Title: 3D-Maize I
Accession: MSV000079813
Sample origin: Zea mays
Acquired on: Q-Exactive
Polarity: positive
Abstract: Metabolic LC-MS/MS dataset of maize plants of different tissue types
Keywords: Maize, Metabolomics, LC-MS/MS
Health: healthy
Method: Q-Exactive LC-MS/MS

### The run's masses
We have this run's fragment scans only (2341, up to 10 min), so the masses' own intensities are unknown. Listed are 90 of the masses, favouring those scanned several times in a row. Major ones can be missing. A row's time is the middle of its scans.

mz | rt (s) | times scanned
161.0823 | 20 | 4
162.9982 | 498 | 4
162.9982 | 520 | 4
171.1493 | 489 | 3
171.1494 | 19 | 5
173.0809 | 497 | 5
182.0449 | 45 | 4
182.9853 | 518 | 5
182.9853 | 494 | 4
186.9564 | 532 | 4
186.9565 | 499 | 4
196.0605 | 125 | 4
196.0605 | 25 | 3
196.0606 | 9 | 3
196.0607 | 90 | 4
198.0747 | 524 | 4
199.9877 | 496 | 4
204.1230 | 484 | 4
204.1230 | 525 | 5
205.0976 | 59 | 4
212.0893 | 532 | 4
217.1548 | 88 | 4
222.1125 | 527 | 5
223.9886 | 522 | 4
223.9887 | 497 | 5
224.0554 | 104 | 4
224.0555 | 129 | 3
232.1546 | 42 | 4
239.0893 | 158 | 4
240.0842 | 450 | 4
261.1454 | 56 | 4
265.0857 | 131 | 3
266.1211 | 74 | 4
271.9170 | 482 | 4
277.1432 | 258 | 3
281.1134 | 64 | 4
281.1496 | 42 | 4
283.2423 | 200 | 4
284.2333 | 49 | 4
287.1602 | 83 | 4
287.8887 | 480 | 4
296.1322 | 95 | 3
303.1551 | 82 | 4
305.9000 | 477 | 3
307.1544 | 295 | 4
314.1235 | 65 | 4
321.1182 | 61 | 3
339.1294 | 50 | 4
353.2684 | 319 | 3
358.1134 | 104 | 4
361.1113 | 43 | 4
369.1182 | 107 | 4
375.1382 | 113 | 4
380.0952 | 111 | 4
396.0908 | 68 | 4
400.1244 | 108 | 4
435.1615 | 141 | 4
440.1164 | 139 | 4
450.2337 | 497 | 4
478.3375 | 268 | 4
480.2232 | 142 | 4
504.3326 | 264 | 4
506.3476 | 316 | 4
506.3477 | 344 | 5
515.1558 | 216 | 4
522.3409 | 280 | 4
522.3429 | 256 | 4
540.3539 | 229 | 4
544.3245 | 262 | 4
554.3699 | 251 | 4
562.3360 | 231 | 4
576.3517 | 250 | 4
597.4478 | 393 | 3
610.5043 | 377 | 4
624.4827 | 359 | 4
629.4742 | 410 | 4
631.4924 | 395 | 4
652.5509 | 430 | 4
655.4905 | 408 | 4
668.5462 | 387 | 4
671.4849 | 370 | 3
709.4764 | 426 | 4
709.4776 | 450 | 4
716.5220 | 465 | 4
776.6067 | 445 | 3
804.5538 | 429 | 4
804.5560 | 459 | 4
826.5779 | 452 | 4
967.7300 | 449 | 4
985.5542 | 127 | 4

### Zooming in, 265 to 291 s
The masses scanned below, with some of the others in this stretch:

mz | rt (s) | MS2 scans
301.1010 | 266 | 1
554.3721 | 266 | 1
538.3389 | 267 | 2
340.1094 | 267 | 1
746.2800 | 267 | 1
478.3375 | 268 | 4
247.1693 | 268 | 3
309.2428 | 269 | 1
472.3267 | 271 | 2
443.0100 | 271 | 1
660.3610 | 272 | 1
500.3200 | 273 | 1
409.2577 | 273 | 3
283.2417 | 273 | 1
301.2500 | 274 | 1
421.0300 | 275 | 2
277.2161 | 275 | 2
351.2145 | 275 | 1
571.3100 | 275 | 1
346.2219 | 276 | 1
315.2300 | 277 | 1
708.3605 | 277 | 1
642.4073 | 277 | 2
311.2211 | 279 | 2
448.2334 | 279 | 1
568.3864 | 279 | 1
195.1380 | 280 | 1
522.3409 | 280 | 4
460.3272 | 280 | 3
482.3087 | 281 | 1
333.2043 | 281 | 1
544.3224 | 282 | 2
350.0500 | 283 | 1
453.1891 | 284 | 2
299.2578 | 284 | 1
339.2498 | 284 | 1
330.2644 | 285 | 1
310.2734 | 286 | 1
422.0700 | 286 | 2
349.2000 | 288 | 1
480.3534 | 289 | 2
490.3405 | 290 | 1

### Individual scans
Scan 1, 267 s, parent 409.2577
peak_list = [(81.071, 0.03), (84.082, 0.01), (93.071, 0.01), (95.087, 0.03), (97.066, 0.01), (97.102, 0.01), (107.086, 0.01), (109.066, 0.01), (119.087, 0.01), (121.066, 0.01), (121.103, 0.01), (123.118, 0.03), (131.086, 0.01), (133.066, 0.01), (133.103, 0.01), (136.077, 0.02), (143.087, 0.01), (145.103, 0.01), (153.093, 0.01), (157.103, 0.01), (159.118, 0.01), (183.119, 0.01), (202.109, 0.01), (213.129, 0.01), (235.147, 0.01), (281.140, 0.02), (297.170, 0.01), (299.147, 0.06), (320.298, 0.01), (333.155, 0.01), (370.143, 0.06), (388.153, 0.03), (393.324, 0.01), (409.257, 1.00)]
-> Low-mass fragments fit 131.086 C10H11+, 109.066 C7H9O+, 107.086 C8H11+.

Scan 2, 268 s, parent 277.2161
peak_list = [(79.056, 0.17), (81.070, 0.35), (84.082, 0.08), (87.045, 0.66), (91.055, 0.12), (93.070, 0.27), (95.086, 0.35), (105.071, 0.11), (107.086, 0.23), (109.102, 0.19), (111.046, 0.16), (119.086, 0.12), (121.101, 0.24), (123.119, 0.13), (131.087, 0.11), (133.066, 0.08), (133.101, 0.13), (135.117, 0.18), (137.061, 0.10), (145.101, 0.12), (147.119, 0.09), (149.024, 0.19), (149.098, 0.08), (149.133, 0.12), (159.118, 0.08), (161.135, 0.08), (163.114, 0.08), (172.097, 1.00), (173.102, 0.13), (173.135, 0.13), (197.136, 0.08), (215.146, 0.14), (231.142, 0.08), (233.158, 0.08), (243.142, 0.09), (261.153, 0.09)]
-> The ion is C18H29O2+.
Assigned peaks: 81.070 C6H9+; 87.045 C4H7O2+; 91.055 C7H7+; 93.070 C7H9+; 95.086 C7H11+; 107.086 C8H11+; 109.102 C8H13+; 119.086 C9H11+; 133.101 C10H13+; 135.117 C10H15+; 145.101 C11H13+; 149.133 C11H17+

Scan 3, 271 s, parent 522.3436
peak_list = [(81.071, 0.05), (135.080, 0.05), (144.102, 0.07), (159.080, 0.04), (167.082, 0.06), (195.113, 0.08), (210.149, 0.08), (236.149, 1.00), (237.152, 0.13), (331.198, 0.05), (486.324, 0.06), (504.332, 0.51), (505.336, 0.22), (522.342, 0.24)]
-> Ion formula probably C29H48NO7+. This ion alone may not settle the call.
Assigned peaks: 81.071 C6H9+; 135.080 C9H11O+; 144.102 C7H14NO2+; 159.080 C11H11O+; 210.149 C12H20NO2+; 236.149 C10H22NO5+; 486.324 C29H44NO5+ (loss of 2 H2O); 504.332 C29H46NO6+ (loss of H2O); 522.342 C29H48NO7+ (precursor)

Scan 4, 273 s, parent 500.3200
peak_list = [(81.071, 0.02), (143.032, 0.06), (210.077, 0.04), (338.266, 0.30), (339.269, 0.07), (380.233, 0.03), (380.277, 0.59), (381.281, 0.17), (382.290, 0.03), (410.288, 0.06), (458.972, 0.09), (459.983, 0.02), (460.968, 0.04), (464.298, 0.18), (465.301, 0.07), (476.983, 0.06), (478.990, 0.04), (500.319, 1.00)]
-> Likely formula C24H47NO8 ([M+Na]+, ion C24H47NNaO8+). This ion alone may not settle the call.
Assigned peaks: 143.032 C4H8NaO4+; 210.077 C10H12NO4+; 338.266 C18H37NNaO3+; 380.277 C20H39NNaO4+; 410.288 C21H41NNaO5+ (loss of C3H6O3); 500.319 C24H47NNaO8+ (precursor)

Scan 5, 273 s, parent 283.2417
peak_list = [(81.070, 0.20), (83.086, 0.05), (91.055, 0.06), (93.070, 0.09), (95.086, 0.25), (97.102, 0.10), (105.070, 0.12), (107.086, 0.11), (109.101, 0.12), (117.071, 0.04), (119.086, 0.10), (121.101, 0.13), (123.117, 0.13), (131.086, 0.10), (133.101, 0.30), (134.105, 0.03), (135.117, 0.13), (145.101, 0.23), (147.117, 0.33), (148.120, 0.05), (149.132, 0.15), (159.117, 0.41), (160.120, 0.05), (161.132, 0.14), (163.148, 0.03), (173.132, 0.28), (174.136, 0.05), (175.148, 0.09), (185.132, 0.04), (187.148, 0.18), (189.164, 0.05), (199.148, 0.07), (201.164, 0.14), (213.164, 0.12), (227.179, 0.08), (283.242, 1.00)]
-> The ion is C21H31+.
Ranked candidates for C21H34O2 [M+H-2H2O]+: C=CC1CCC2C3C(O)CC4CC(O)CCC4(C)C3CCC12C: 8%; C=CC1CCC2C3CCC4CC(O)CCC4(C)C3CC(O)C12C: 8%; not listed: 84%
Assigned peaks: 81.070 C6H9+; 83.086 C6H11+; 91.055 C7H7+; 93.070 C7H9+; 95.086 C7H11+; 97.102 C7H13+; 105.070 C8H9+; 107.086 C8H11+; 109.101 C8H13+; 119.086 C9H11+; 131.086 C10H11+; 133.101 C10H13+; 135.117 C10H15+; 145.101 C11H13+; 147.117 C11H15+; 149.132 C11H17+; 159.117 C12H15+; 161.132 C12H17+; 163.148 C12H19+; 173.132 C13H17+; 175.148 C13H19+; 185.132 C14H17+ (loss of C7H14); 187.148 C14H19+ (loss of C7H12); 189.164 C14H21+ (loss of C7H10); 199.148 C15H19+ (loss of C6H12); 201.164 C15H21+ (loss of C6H10); 213.164 C16H21+ (loss of C5H10); 227.179 C17H23+ (loss of C4H8); 283.242 C21H31+ (precursor)

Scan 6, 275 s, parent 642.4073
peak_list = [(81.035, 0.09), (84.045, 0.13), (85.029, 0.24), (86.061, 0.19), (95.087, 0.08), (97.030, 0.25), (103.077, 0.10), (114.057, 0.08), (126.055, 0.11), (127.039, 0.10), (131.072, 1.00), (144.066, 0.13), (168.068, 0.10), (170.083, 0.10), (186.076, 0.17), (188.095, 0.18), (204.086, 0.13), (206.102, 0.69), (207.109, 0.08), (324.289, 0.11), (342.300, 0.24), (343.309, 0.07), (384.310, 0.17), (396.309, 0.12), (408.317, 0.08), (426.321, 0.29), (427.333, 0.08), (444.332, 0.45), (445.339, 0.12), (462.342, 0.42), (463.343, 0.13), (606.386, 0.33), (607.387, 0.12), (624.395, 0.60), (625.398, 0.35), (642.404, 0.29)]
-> Likely formula C30H59NO13 ([M+H]+, ion C30H60NO13+).
Ranked candidates for C30H59NO13 [M+H]+: CCCCCCCCCCCCCCC(O)C(O)C(N)C(O)C1OC(CO)C(OC2OC(CO)C(O)C(O)C2O)C(O)C1O: 14%; CCCCCCCCCCCCCCCC(O)C(N)C(O)C1(CO)OC(OC2C(CO)OC(O)C(O)C2O)C(O)C(O)C1O: 8%; CCCCCCCCCCCCCCC(O)C(O)C(CO)NCC1(O)OCC(O)C(OC2OC(CO)C(O)C(O)C2O)C1O: 6%; not listed: 72%
Assigned peaks: 84.045 C4H6NO+; 85.029 C4H5O2+; 86.061 C4H8NO+; 126.055 C6H8NO2+; 127.039 C6H7O3+; 144.066 C6H10NO3+; 186.076 C8H12NO4+; 204.086 C8H14NO5+; 206.102 C8H16NO5+; 324.289 C20H38NO2+; 342.300 C20H40NO3+; 384.310 C22H42NO4+; 444.332 C24H46NO6+; 462.342 C24H48NO7+; 606.386 C30H56NO11+ (loss of 2 H2O); 624.395 C30H58NO12+ (loss of H2O); 642.404 C30H60NO13+ (precursor)

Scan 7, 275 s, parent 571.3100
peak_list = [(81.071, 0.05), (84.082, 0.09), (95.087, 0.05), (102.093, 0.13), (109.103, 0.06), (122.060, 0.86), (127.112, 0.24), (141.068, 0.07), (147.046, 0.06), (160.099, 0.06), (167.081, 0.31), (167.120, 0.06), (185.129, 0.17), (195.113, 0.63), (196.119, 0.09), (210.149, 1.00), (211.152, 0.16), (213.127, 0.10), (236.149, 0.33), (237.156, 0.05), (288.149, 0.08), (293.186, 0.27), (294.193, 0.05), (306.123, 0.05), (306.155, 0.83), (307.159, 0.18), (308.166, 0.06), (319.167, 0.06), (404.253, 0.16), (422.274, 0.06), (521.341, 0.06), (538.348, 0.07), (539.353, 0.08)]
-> Low-mass fragments fit 127.112 C8H15O+, 122.060 C7H8NO+.

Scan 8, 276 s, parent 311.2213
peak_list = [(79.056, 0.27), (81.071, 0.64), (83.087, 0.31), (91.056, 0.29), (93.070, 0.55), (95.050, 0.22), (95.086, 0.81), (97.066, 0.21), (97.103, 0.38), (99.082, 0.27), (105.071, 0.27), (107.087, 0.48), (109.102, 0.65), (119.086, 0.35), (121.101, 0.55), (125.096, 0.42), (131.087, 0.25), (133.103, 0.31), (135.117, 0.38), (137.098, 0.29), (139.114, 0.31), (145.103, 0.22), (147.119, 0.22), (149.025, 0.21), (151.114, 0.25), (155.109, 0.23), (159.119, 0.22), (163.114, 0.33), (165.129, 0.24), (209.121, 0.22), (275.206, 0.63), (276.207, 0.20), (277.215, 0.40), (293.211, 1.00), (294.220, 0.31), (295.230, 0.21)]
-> The ion is C18H31O4+. A better scan would help confirm this.

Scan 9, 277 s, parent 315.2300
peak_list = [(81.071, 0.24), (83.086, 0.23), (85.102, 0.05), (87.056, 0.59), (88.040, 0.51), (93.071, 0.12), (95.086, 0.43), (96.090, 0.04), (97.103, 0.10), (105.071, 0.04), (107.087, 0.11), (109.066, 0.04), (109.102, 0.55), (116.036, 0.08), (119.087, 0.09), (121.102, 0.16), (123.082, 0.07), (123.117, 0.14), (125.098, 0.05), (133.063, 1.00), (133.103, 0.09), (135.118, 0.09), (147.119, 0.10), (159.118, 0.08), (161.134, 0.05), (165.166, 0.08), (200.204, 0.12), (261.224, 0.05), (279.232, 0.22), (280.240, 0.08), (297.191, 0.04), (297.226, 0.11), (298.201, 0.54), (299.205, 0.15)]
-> Ion formula probably C19H32NaO2+. This ion alone may not settle the call.
Assigned peaks: 81.071 C6H9+; 83.086 C6H11+; 85.102 C6H13+; 95.086 C7H11+; 105.071 C8H9+; 109.066 C7H9O+; 109.102 C8H13+; 133.063 C7H10NaO+; 159.118 C12H15+; 161.134 C12H17+; 279.232 C18H31O2+ (loss of CHNa)

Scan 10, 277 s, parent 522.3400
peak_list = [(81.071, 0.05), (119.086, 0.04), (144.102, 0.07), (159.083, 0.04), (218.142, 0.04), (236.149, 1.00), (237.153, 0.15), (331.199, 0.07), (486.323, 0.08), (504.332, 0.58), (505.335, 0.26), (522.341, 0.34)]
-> Neutral losses: H2O to 504.332. Low-mass fragments fit 144.102 C7H14NO2+, 81.071 C6H9+.

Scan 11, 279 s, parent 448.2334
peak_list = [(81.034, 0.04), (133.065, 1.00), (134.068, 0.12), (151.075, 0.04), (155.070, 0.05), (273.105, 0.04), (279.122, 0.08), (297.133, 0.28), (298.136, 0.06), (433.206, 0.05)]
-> Likely formula C24H30O7 ([M+NH4]+, ion C24H34NO7+). Class: Benzene and substituted derivatives.
Assigned peaks: 81.034 C5H5O+; 133.065 C9H9O+; 151.075 C9H11O2+; 155.070 C8H11O3+; 297.133 C15H21O6+

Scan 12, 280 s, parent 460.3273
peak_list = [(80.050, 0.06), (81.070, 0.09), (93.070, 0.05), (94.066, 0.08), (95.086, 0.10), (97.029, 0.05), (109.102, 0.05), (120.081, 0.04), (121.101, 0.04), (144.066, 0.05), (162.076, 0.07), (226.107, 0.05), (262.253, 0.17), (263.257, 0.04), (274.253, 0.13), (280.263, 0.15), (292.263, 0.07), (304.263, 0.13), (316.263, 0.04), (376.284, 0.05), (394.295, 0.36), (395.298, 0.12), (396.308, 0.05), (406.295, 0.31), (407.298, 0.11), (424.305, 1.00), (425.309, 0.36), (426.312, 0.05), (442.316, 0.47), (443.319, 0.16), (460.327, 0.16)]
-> The ion is C24H46NO7+.
Assigned peaks: 80.050 C5H6N+; 81.070 C6H9+; 93.070 C7H9+; 94.066 C6H8N+; 95.086 C7H11+; 97.029 C5H5O2+; 109.102 C8H13+; 120.081 C8H10N+; 144.066 C6H10NO3+; 162.076 C6H12NO4+; 226.107 C11H16NO4+; 262.253 C18H32N+; 280.263 C18H34NO+; 292.263 C19H34NO+; 316.263 C21H34NO+; 376.284 C23H38NO3+; 394.295 C23H40NO4+; 406.295 C24H40NO4+ (loss of 3 H2O); 424.305 C24H42NO5+ (loss of 2 H2O); 442.316 C24H44NO6+ (loss of H2O); 460.327 C24H46NO7+ (precursor)

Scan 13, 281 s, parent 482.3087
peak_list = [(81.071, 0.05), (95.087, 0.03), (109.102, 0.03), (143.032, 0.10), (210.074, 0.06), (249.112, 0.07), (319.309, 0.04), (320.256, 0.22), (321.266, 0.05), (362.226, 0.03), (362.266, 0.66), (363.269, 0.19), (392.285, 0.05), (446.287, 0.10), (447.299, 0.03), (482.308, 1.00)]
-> The ion is C24H45NNaO7+. This ion alone may not settle the call.
Assigned peaks: 109.102 C8H13+; 143.032 C4H8NaO4+; 210.074 C8H13NNaO4+; 249.112 C14H17O4+; 320.256 C18H35NNaO2+; 321.266 C17H37O5+; 362.266 C20H37NNaO3+; 482.308 C24H45NNaO7+ (precursor)

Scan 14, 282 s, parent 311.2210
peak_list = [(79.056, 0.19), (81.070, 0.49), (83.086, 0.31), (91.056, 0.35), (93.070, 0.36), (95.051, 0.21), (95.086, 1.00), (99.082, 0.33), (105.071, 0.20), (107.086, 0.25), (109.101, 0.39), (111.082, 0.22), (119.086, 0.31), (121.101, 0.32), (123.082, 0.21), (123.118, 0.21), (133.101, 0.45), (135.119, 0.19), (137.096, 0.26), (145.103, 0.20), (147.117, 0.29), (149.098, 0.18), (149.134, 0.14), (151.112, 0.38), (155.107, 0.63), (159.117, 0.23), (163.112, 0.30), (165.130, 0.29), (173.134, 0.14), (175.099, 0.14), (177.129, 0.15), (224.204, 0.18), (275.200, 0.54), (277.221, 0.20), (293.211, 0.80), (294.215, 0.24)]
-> The ion is C18H31O4+.
Assigned peaks: 81.070 C6H9+; 83.086 C6H11+; 93.070 C7H9+; 95.086 C7H11+; 107.086 C8H11+; 109.101 C8H13+; 119.086 C9H11+; 133.101 C10H13+; 137.096 C9H13O+; 147.117 C11H15+; 151.112 C10H15O+; 155.107 C9H15O2+; 159.117 C12H15+; 163.112 C11H15O+; 275.200 C18H27O2+ (loss of 2 H2O); 293.211 C18H29O3+ (loss of H2O)

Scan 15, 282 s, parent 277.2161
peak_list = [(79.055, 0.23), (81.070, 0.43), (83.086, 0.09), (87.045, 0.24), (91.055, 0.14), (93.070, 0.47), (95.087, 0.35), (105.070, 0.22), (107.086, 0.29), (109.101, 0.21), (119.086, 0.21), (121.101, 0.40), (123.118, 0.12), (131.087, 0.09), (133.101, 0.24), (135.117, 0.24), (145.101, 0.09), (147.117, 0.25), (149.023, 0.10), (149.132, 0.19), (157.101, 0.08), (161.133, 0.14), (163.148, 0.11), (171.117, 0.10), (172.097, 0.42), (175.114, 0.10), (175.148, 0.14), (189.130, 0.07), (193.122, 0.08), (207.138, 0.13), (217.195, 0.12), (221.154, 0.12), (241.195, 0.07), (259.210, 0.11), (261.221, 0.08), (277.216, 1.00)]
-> The ion is C18H29O2+.
Assigned peaks: 79.055 C6H7+; 81.070 C6H9+; 83.086 C6H11+; 87.045 C4H7O2+; 91.055 C7H7+; 93.070 C7H9+; 105.070 C8H9+; 107.086 C8H11+; 109.101 C8H13+; 119.086 C9H11+; 133.101 C10H13+; 135.117 C10H15+; 145.101 C11H13+; 147.117 C11H15+; 149.132 C11H17+; 161.133 C12H17+; 163.148 C12H19+; 175.148 C13H19+; 193.122 C12H17O2+ (loss of C6H12); 207.138 C13H19O2+ (loss of C5H10); 217.195 C16H25+ (loss of C2H4O2); 221.154 C14H21O2+ (loss of C4H8); 241.195 C18H25+ (loss of 2 H2O); 277.216 C18H29O2+ (precursor)

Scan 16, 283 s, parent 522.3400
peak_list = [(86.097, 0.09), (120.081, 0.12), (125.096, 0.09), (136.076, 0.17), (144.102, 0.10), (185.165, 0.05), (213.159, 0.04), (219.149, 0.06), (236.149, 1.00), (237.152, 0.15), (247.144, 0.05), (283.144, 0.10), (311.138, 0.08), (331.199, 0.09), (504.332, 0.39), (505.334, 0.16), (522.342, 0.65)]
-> Neutral losses: H2O to 504.332. Low-mass fragments fit 125.096 C8H13O+, 120.081 C8H10N+, 86.097 C5H12N+.

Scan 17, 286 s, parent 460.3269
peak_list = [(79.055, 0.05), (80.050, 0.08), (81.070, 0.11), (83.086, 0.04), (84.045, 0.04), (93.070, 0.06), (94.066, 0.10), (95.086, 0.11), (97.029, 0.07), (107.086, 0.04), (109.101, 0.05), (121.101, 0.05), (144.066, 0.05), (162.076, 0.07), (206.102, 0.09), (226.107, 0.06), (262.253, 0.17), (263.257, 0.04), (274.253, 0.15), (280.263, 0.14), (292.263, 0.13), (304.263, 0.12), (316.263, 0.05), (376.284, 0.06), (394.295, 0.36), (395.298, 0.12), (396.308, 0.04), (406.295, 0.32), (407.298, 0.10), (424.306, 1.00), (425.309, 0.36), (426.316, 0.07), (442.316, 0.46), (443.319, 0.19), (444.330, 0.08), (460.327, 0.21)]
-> The ion is C24H46NO7+.
Assigned peaks: 79.055 C6H7+; 80.050 C5H6N+; 81.070 C6H9+; 83.086 C6H11+; 84.045 C4H6NO+; 93.070 C7H9+; 94.066 C6H8N+; 95.086 C7H11+; 97.029 C5H5O2+; 107.086 C8H11+; 109.101 C8H13+; 144.066 C6H10NO3+; 162.076 C6H12NO4+; 206.102 C8H16NO5+; 226.107 C11H16NO4+; 262.253 C18H32N+; 280.263 C18H34NO+; 292.263 C19H34NO+; 316.263 C21H34NO+; 376.284 C23H38NO3+; 394.295 C23H40NO4+; 406.295 C24H40NO4+ (loss of 3 H2O); 424.306 C24H42NO5+ (loss of 2 H2O); 442.316 C24H44NO6+ (loss of H2O); 460.327 C24H46NO7+ (precursor)

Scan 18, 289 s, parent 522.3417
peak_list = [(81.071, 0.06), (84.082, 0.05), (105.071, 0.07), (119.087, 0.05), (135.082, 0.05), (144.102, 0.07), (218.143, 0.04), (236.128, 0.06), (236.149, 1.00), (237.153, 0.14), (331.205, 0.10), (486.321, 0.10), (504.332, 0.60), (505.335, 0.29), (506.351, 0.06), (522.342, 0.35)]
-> Ion formula probably C29H48NO7+. This ion alone may not settle the call.
Assigned peaks: 144.102 C7H14NO2+; 236.149 C10H22NO5+; 486.321 C29H44NO5+ (loss of 2 H2O); 504.332 C29H46NO6+ (loss of H2O); 522.342 C29H48NO7+ (precursor)

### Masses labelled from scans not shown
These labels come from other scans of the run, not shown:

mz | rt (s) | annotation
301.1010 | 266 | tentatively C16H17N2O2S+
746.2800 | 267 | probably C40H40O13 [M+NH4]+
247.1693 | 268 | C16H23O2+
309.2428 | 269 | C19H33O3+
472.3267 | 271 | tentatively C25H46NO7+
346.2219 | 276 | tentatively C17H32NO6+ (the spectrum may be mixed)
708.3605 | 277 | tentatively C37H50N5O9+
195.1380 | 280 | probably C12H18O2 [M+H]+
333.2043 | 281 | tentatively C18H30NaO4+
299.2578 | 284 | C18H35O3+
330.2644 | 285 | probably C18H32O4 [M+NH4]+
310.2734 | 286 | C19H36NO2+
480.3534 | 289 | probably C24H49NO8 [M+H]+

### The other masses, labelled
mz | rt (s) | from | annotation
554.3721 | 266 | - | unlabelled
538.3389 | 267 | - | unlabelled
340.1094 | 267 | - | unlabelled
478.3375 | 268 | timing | probably [M+H]+ of the molecule that gives 500.3200 (C24H47NO8)
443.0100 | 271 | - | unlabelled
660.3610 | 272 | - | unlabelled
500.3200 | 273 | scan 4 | probably C24H47NO8 [M+Na]+
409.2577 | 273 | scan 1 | unlabelled
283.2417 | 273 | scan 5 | C21H31+
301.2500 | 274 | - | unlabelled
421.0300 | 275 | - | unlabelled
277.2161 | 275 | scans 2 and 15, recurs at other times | C18H29O2+ (perhaps background, or a peak's tail)
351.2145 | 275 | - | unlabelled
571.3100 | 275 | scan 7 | unlabelled
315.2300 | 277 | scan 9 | tentatively C19H32NaO2+
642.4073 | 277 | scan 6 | probably C30H59NO13 [M+H]+
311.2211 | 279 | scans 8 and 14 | probably C18H31O4+
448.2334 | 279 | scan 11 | probably C24H30O7 [M+NH4]+
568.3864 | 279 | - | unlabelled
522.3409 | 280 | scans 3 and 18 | tentatively C29H48NO7+
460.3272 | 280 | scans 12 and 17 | C24H46NO7+
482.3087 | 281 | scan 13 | probably C24H45NNaO7+
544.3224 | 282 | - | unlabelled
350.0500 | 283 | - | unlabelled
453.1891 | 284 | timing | probably [M+Na]+ of the molecule that gives 448.2334 (C24H30O7)
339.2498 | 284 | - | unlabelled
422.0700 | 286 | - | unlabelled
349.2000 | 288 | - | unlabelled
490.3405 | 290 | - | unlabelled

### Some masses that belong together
- At 273 s, 2 masses probably come from one molecule, C24H47NO8: 500.3200 [M+Na]+ and 478.3375 [M+H]+.
- At 279 s, 2 masses probably come from one molecule, C24H30O7: 448.2334 [M+NH4]+ and 453.1891 [M+Na]+.